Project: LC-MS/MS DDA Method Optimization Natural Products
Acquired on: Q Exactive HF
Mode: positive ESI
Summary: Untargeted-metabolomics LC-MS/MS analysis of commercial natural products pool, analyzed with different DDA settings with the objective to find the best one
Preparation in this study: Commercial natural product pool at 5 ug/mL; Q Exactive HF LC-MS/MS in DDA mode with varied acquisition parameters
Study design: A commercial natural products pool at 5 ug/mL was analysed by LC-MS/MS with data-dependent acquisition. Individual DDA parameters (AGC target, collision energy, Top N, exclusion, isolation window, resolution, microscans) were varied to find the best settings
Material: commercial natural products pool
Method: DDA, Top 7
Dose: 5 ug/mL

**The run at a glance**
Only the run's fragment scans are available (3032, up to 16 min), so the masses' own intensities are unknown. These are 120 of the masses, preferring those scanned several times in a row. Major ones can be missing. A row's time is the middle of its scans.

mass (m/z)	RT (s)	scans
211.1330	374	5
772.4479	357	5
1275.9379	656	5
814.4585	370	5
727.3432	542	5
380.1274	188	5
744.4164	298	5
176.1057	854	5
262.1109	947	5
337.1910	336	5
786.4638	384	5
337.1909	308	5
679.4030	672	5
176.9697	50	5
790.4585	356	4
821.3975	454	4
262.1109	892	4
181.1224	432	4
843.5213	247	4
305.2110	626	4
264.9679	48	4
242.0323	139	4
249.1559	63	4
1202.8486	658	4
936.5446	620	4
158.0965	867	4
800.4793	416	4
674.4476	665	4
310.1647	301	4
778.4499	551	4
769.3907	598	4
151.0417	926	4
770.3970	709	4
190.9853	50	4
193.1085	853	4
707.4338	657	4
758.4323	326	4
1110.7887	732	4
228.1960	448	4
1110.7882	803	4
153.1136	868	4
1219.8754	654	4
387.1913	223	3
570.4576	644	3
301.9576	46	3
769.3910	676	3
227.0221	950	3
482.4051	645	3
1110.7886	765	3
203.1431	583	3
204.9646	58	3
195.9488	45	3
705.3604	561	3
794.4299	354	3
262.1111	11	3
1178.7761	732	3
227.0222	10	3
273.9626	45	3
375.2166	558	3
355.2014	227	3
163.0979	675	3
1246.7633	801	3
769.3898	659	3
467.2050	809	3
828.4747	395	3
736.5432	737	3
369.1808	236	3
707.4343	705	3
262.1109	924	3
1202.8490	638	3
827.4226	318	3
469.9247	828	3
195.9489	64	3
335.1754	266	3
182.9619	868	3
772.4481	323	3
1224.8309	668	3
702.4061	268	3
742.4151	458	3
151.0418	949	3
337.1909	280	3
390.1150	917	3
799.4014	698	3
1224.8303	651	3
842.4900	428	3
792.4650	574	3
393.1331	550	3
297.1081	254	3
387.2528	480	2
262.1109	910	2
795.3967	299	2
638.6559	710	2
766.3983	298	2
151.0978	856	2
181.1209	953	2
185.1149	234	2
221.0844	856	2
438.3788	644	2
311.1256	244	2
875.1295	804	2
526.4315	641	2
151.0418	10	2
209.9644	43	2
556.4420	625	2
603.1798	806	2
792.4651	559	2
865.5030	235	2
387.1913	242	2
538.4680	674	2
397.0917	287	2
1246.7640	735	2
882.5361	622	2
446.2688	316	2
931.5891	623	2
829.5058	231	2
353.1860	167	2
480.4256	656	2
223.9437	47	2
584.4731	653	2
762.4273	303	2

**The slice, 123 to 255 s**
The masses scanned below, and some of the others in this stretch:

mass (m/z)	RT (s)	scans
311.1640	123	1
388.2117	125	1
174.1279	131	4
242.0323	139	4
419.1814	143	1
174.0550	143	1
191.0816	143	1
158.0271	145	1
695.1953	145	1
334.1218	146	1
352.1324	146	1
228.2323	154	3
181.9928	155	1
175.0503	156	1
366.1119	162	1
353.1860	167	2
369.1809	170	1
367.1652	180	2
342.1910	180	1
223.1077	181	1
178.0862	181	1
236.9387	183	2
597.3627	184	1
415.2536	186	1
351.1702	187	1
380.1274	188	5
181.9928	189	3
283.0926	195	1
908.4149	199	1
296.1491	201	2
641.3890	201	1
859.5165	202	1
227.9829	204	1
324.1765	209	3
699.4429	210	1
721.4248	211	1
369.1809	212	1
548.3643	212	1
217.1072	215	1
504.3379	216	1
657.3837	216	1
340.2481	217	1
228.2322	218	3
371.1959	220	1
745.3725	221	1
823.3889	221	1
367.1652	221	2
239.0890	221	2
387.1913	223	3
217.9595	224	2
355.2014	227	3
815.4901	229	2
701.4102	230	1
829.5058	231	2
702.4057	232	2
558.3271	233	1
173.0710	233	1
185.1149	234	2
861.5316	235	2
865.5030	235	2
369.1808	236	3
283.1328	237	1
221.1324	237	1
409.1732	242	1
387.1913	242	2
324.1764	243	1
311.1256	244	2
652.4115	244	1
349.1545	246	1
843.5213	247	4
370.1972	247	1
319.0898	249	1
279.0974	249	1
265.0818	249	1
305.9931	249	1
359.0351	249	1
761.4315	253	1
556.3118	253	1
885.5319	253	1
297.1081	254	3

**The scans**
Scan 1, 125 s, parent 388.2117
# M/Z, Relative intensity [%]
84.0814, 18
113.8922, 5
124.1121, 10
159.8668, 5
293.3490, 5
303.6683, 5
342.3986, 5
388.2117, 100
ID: Best ion formula, uncertain: C22H30NO5+. This scan alone may not settle the call. Confidence 0.86.

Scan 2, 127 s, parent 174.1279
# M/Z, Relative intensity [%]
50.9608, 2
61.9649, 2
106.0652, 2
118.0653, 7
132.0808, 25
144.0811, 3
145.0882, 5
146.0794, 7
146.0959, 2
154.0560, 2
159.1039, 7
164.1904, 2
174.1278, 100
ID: Neutral losses: C3H6 to 132.0808, C4H8 to 118.0653. Fragments: 144.0811 C10H10N+, 132.0808 C9H10N+, 118.0653 C8H8N+, 106.0652 C7H8N+. Likely 2,2,4-Trimethyl-1,2-dihydroquinoline, CC1=CC(C)(C)Nc2ccccc21 (C12H15N, [M+H]+). Confidence 0.87. Likely class: Quinolines and derivatives.
Candidates for C12H15N [M+H]+, with the chance of each:
  2,2,4-Trimethyl-1,2-dihydroquinoline, CC1=CC(C)(C)Nc2ccccc21 (87%)
  other (13%)

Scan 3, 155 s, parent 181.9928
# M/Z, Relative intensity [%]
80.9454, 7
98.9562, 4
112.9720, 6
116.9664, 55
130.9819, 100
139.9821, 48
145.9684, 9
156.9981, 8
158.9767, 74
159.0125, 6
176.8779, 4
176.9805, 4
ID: Likely inorganic or metal-containing ion. Confidence 0.80.

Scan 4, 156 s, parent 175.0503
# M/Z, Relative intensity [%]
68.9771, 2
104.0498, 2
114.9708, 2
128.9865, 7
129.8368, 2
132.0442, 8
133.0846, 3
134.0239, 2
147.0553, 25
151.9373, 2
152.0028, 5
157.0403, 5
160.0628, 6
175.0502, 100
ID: Neutral losses: H2O to 157.0403, CO to 147.0553, HNCO to 132.0442. [M+H]+ of C9H6N2O2; best candidate, uncertain: Toluene diisocyanate, Cc1ccc(N=C=O)cc1N=C=O. This scan alone may not settle the call. Confidence 0.63.
Candidates for C9H6N2O2 [M+H]+, with the chance of each:
  Toluene diisocyanate, Cc1ccc(N=C=O)cc1N=C=O (63%)
  toluene 2,6-diisocyanate, Cc1c(N=C=O)cccc1N=C=O (20%)
  other (17%)

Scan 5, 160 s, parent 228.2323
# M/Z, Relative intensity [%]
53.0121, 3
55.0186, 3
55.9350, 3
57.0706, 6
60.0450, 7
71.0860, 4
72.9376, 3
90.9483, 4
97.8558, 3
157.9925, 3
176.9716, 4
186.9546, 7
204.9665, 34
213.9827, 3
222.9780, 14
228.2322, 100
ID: Assigned ions: 71.0860 C5H11+, 60.0450 C2H6NO+, 57.0706 C4H9+, 55.0186 C3H3O+. Best ion formula, uncertain: C14H30NO+.

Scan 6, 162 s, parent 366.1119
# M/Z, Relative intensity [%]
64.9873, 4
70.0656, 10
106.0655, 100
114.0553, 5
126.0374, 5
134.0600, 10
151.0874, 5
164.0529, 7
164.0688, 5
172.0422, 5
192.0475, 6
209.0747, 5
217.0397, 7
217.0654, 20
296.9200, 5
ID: C16H20N3O5S+; most likely C16H19N3O5S as [M+H]+. No structure assigned. This scan alone may not settle the call. Confidence 0.78.

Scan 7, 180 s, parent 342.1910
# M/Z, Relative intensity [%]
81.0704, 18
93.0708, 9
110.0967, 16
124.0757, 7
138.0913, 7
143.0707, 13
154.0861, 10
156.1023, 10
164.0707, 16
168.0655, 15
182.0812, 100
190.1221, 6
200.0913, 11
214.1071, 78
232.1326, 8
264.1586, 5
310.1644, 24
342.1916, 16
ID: Neutral losses: CH4O to 310.1644. Assigned product ions: 310.1644 C16H24NO5+, 214.1071 C10H16NO4+, 182.0812 C9H12NO3+, 164.0707 C9H10NO2+, 110.0967 C7H12N+, 81.0704 C6H9+. [M+H]+ of C17H27NO6; a weak lead is COC(=O)C1(C(O)C2C=CCCC2)N(C)C(=O)C(CCO)C1(C)O or something close to it. Confidence 0.51.
Candidates for C17H27NO6 [M+H]+, with the chance of each:
  COC(=O)C1(C(O)C2C=CCCC2)N(C)C(=O)C(CCO)C1(C)O (26%)
  other (74%)

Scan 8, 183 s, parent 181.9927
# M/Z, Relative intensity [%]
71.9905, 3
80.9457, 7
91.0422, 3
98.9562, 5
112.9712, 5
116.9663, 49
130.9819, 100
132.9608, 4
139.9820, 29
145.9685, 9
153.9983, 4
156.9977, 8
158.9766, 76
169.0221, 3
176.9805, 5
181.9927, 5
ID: Likely inorganic or metal-containing ion. Confidence 0.80.

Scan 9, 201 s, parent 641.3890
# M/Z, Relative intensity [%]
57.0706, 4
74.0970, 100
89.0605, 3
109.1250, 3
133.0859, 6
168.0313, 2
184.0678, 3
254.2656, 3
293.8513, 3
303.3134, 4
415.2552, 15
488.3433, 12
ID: Small ions: 133.0859 C6H13O3+, 74.0970 C4H12N+.

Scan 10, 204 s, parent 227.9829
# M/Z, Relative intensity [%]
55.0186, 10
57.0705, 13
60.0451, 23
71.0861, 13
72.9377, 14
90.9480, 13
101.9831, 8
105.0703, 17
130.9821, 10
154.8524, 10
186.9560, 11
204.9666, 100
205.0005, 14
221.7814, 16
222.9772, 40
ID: Likely inorganic or metal-containing ion. Confidence 0.80.

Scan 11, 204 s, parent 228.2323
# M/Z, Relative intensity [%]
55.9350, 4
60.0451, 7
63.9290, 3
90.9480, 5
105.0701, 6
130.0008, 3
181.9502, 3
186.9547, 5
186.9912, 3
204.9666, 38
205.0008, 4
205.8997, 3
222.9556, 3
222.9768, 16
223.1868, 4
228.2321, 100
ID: Best ion formula, uncertain: C14H30NO+. This scan alone may not settle the call.

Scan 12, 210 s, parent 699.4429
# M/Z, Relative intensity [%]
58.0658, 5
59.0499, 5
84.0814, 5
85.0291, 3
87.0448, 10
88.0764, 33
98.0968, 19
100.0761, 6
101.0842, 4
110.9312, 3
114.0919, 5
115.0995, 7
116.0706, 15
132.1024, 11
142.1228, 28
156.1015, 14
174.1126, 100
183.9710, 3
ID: Assigned ions: 174.1126 C8H16NO3+, 88.0764 C4H10NO+. Level 2: C36H62N2O11 | [M+H]+ | CN(C)C1C(O)C(C)OC(OC2C(CC=O)CC(C)C(OC3CCC(N(C)C)C(C)O3)C=CC=CCC(C)OC(=O)CC(O)C2OC)C1O

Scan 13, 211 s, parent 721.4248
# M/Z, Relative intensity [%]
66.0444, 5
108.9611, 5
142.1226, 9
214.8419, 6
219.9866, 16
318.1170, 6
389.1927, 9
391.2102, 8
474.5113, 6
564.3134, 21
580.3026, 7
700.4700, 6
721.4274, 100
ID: Comes out with scan 12, and the two masses fit one molecule, C36H62N2O11, as [M+H]+ there and [M+Na]+ here. [M+Na]+ of C36H62N2O11; best candidate, uncertain: COC1C(O)CC(=O)OC(C)CC=CC=CC(OC2CCC(N(C)C)C(C)O2)C(C)CC(CC=O)C1OC1OC(C)C(O)C(N(C)C)C1O. Confidence 0.54. Likely class: Organooxygen compounds. This scan alone may not settle the call.
Candidates for C36H62N2O11 [M+Na]+, with the chance of each:
  COC1C(O)CC(=O)OC(C)CC=CC=CC(OC2CCC(N(C)C)C(C)O2)C(C)CC(CC=O)C1OC1OC(C)C(O)C(N(C)C)C1O (54%)
  other (46%)

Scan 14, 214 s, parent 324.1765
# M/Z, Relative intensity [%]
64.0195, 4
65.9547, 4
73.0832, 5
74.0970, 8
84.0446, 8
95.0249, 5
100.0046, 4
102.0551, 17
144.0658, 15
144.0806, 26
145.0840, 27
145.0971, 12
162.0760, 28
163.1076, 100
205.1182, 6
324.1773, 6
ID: Fragment formulas: 163.1076 C6H15N2O3+, 162.0760 C6H12NO4+. C12H26N3O7+; most likely C12H25N3O7 as [M+H]+. No structure assigned. Confidence 0.94. Likely class: Organooxygen compounds.
Candidates for C12H25N3O7 [M+H]+, with the chance of each:
  4-O-(6-Amino-6-deoxy-glucopyranosyl)-2-deoxy-streptamine, NCC1OC(OC2C(N)CC(N)C(O)C2O)C(O)C(O)C1O (27%)
  Paromamine, NC1CC(N)C(OC2OC(CO)C(O)C(O)C2N)C(O)C1O (21%)
  Tobramycin, fragment AB or degraded, NC1CC(N)C(OC2OC(CO)C(O)C(N)C2O)C(O)C1O (10%)
  other (42%)

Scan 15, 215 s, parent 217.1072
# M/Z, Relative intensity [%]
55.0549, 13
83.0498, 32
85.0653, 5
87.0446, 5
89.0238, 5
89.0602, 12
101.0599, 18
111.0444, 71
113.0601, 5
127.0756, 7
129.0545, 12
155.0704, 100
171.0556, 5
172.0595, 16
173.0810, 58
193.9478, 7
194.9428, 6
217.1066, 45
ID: Neutral losses: C6H10O5 to 55.0549. Fragment formulas: 173.0810 C8H13O4+, 155.0704 C8H11O3+, 111.0444 C6H7O2+, 101.0599 C5H9O2+, 83.0498 C5H7O+, 55.0549 C4H7+. [M+H]+ of C10H16O5; best candidate, uncertain: Lactone G (AA-DEG), O=C1CCCCC(=O)OCCOCCO1. Confidence 0.61.
Candidates for C10H16O5 [M+H]+, with the chance of each:
  Lactone G (AA-DEG), O=C1CCCCC(=O)OCCOCCO1 (61%)
  other (39%)

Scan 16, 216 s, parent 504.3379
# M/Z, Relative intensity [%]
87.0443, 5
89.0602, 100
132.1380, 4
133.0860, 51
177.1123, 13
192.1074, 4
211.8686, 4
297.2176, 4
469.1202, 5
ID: Peaks explained: 177.1123 C8H17O4+, 133.0860 C6H13O3+, 89.0602 C4H9O2+, 87.0443 C4H7O2+. [M+NH4]+ of C22H46O11; best candidate, uncertain: CCOCCOCCOCCOCCOCCOCCOCCOCCOCCOCCO. Confidence 0.62. Likely class: Organooxygen compounds.
Candidates for C22H46O11 [M+NH4]+, with the chance of each:
  CCOCCOCCOCCOCCOCCOCCOCCOCCOCCOCCO (62%)
  OCCOCCOCCOCCOCCCCOCCOCCOCCOCCOCCO (3%)
  other (35%)

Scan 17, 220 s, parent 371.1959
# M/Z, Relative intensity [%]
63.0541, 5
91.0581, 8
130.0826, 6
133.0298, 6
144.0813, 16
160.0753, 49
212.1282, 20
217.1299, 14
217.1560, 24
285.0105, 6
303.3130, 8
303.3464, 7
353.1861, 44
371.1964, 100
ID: Neutral losses: H2O to 353.1861. Fragment formulas: 353.1861 C21H25N2O3+, 212.1282 C11H18NO3+, 160.0753 C10H10NO+. Best ion formula, uncertain: C21H27N2O4+. Confidence 0.72.
Candidates for C21H26N2O4 [M+H]+, with the chance of each:
  COC(=O)C1C(O)CCC2CN3CCC4(O)C(=Nc5ccccc54)C3CC21 (25%)
  CCC1CN2CCC3(O)C(=Nc4ccccc43)C2CC1C(=COC)C(=O)O (18%)
  COC(=O)C1COC(C)C2CN3CCC4(O)C(=Nc5ccccc54)C3CC12 (in silico) (3%)
  other (54%)

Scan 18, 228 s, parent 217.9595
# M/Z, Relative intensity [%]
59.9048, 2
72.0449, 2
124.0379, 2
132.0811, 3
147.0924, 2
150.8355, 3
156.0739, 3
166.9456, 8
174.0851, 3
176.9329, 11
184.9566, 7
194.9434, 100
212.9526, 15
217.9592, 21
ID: Likely inorganic or metal-containing ion. Confidence 0.80.

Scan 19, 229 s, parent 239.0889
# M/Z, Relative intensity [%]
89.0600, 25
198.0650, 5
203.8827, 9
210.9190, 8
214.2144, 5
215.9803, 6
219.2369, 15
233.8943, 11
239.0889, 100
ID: Composition C10H16NaO5+; not identified further. This ion alone may not settle the call.

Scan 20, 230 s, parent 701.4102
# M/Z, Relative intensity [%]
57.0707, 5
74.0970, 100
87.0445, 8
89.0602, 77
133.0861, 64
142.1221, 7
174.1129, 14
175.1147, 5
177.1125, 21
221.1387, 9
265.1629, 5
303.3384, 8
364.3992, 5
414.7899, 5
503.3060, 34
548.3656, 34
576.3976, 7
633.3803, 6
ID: Small ions: 174.1129 C8H16NO3+, 133.0861 C6H13O3+, 89.0602 C4H9O2+, 87.0445 C4H7O2+.

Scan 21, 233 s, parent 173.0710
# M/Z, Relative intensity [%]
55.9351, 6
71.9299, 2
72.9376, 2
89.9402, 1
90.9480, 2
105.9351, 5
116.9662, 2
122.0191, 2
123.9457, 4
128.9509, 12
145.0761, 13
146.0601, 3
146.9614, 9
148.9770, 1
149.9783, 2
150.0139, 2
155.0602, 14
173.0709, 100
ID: Neutral losses: H2O to 155.0602, HCN to 146.0601, CO to 145.0761. Fragments: 155.0602 C10H7N2+, 145.0761 C9H9N2+. C10H9N2O+; most likely C10H8N2O as [M+H]+. No structure assigned.

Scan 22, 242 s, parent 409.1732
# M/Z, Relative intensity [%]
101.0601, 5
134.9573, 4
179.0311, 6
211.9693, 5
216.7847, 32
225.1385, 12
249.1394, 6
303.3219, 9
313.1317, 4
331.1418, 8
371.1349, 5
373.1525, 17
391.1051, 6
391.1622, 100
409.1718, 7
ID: Neutral losses: H2O to 391.1622, 2 H2O to 373.1525. Assigned product ions: 391.1622 C21H24N2NaO4+, 331.1418 C19H20N2NaO2+, 225.1385 C15H17N2+. Best ion formula, uncertain: C21H26N2NaO5+. Confidence 0.72.

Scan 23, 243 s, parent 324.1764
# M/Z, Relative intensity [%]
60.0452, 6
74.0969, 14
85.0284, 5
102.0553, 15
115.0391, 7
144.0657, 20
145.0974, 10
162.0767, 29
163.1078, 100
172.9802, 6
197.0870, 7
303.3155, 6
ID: Peaks explained: 163.1078 C6H15N2O3+, 162.0767 C6H12NO4+, 144.0657 C6H10NO3+, 102.0553 C4H8NO2+. C12H26N3O7+; most likely C12H25N3O7 as [M+H]+. No structure assigned. Confidence 0.96. Likely class: Organooxygen compounds.
Candidates for C12H25N3O7 [M+H]+, with the chance of each:
  4-O-(6-Amino-6-deoxy-glucopyranosyl)-2-deoxy-streptamine, NCC1OC(OC2C(N)CC(N)C(O)C2O)C(O)C(O)C1O (27%)
  Paromamine, NC1CC(N)C(OC2OC(CO)C(O)C(O)C2N)C(O)C1O (21%)
  Tobramycin, fragment AB or degraded, NC1CC(N)C(OC2OC(CO)C(O)C(N)C2O)C(O)C1O (10%)
  other (42%)

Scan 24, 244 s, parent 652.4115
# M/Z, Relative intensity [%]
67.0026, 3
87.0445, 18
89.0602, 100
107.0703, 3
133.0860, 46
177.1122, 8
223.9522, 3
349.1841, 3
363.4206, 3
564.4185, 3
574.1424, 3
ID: Peaks explained: 133.0860 C6H13O3+, 89.0602 C4H9O2+, 87.0445 C4H7O2+. Likely HO-PEG14-OH, OCCOCCOCCOCCOCCOCCOCCOCCOCCOCCOCCOCCOCCOCCO (C28H58O15, [M+NH4]+). Confidence 0.86. Likely class: Organooxygen compounds.
Candidates for C28H58O15 [M+NH4]+, with the chance of each:
  HO-PEG14-OH, OCCOCCOCCOCCOCCOCCOCCOCCOCCOCCOCCOCCOCCOCCO (86%)
  other (14%)

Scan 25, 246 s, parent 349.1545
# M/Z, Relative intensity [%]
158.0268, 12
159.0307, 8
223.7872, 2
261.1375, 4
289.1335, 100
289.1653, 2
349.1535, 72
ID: Neutral losses: C2H4O2 to 289.1335. C21H21N2O3+; most likely C21H20N2O3 as [M+H]+. No structure assigned. Confidence 0.79.
Candidates for C21H20N2O3 [M+H]+, with the chance of each:
  CCCc1cc2n(c(=O)c1COC(C)=O)Cc1cc3ccccc3nc1-2 (6%)
  COC(=O)C12CCC=C3CCC(=O)N(C=Cc4c1[nH]c1ccccc41)C32 (5%)
  CCC(OC(C)=O)c1cc2n(c(=O)c1C)Cc1cc3ccccc3nc1-2 (in silico) (3%)
  other (86%)

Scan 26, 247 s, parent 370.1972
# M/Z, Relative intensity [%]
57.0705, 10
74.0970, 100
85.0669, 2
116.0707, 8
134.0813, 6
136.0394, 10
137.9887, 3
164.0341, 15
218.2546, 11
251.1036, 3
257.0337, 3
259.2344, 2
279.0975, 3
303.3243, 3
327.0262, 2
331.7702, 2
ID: Small ions: 164.0341 C8H6NO3+, 134.0813 C5H12NO3+, 116.0707 C5H10NO2+.

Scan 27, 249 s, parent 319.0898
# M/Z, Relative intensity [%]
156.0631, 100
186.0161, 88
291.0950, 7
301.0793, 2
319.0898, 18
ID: Fragment formulas: 186.0161 C8H5NNaO3+, 156.0631 C5H11NNaO3+. [M+Na]+ of C13H16N2O6; best candidate, uncertain: COC(=O)C(NC(=O)c1cccc(NC=O)c1O)C(C)O. Confidence 0.59. Likely class: Benzene and substituted derivatives.
Candidates for C13H16N2O6 [M+Na]+, with the chance of each:
  COC(=O)C(NC(=O)c1cccc(NC=O)c1O)C(C)O (59%)
  other (41%)

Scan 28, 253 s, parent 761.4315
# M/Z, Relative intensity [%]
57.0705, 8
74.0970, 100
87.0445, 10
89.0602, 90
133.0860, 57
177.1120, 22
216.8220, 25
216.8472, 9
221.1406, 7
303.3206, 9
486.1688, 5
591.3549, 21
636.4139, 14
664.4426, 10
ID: Small ions: 133.0860 C6H13O3+, 89.0602 C4H9O2+, 87.0445 C4H7O2+.

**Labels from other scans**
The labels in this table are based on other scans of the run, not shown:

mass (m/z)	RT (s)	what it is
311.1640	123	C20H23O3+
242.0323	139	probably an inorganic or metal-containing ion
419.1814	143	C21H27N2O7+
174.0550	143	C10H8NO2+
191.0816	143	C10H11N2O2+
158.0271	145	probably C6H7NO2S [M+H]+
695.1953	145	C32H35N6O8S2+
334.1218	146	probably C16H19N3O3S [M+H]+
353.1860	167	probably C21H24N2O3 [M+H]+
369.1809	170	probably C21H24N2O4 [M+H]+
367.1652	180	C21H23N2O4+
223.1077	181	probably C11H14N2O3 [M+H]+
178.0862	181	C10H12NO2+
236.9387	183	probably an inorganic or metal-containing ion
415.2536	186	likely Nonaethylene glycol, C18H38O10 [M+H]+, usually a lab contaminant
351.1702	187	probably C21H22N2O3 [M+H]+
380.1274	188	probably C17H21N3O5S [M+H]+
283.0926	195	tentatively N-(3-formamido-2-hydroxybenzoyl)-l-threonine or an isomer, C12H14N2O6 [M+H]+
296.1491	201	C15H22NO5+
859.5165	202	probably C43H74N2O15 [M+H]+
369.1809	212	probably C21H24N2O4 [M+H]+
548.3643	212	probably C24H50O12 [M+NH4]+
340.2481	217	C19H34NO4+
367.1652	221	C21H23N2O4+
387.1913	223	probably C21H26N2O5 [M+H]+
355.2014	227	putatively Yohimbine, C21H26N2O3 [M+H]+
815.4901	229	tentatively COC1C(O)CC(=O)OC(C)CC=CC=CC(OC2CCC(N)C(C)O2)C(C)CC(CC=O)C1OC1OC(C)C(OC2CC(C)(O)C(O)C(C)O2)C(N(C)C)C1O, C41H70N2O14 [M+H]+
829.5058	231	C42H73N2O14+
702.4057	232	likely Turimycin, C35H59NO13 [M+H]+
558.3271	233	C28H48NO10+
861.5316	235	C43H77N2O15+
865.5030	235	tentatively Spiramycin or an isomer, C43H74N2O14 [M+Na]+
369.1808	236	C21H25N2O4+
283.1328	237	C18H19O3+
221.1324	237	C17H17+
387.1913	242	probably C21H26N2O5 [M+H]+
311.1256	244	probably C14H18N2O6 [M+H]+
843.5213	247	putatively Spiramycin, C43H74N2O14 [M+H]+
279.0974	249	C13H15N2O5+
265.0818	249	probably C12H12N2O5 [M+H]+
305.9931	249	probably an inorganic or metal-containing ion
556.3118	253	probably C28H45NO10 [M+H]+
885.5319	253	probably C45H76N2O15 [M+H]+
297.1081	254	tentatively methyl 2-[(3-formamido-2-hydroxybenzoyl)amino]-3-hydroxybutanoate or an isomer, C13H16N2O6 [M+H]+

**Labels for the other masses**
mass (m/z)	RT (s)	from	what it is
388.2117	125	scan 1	tentatively C22H30NO5+
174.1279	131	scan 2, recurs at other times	likely 2,2,4-Trimethyl-1,2-dihydroquinoline, C12H15N [M+H]+, usually a lab contaminant (perhaps background, or a peak's tail)
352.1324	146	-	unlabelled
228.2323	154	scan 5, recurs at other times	tentatively C14H30NO+ (perhaps background, or a peak's tail)
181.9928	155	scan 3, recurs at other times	probably an inorganic or metal-containing ion (perhaps background, or a peak's tail)
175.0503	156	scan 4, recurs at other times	tentatively Toluene diisocyanate, C9H6N2O2 [M+H]+, usually a lab contaminant (perhaps background, or a peak's tail)
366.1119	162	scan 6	probably C16H19N3O5S [M+H]+
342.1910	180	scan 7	tentatively COC(=O)C1(C(O)C2C=CCCC2)N(C)C(=O)C(CCO)C1(C)O or an isomer, C17H27NO6 [M+H]+
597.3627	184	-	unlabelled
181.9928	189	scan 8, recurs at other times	probably an inorganic or metal-containing ion (perhaps background, or a peak's tail)
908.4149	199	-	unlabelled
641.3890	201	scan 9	unlabelled
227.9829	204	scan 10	probably an inorganic or metal-containing ion
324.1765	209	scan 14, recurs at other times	probably C12H25N3O7 [M+H]+ (perhaps background, or a peak's tail)
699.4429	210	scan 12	putatively COC1C(O)CC(=O)OC(C)CC=CC=CC(OC2CCC(N(C)C)C(C)O2)C(C)CC(CC=O)C1OC1OC(C)C(O)C(N(C)C)C1O, C36H62N2O11 [M+H]+
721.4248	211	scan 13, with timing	probably [M+Na]+ of the molecule that gives 699.4429 (C36H62N2O11)
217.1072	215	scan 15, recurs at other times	tentatively Lactone G (AA-DEG), C10H16O5 [M+H]+, usually a lab contaminant (perhaps background, or a peak's tail)
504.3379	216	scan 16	tentatively CCOCCOCCOCCOCCOCCOCCOCCOCCOCCOCCO, C22H46O11 [M+NH4]+, usually a lab contaminant
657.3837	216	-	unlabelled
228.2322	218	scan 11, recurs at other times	tentatively C14H30NO+ (perhaps background, or a peak's tail)
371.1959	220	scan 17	tentatively C21H27N2O4+
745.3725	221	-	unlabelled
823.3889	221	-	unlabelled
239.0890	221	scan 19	probably C10H16NaO5+
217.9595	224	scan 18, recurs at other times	probably an inorganic or metal-containing ion (perhaps background, or a peak's tail)
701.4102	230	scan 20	unlabelled
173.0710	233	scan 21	probably C10H8N2O [M+H]+
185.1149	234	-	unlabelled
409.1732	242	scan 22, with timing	probably [M+Na]+ of the molecule that gives 387.1913 (C21H26N2O5)
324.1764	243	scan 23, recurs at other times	probably C12H25N3O7 [M+H]+ (perhaps background, or a peak's tail)
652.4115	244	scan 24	likely HO-PEG14-OH, C28H58O15 [M+NH4]+, usually a lab contaminant
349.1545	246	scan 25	probably C21H20N2O3 [M+H]+
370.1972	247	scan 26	unlabelled
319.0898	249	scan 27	tentatively COC(=O)C(NC(=O)c1cccc(NC=O)c1O)C(C)O, C13H16N2O6 [M+Na]+
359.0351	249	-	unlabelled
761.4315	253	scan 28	unlabelled

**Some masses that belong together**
- At 210 s, 2 masses probably come from one molecule, putatively COC1C(O)CC(=O)OC(C)CC=CC=CC(OC2CCC(N(C)C)C(C)O2)C(C)CC(CC=O)C1OC1OC(C)C(O)C(N(C)C)C1O (C36H62N2O11): 699.4429 [M+H]+ and 721.4248 [M+Na]+.
- At 242 s, 2 masses probably come from one molecule, C21H26N2O5: 387.1913 [M+H]+ and 409.1732 [M+Na]+.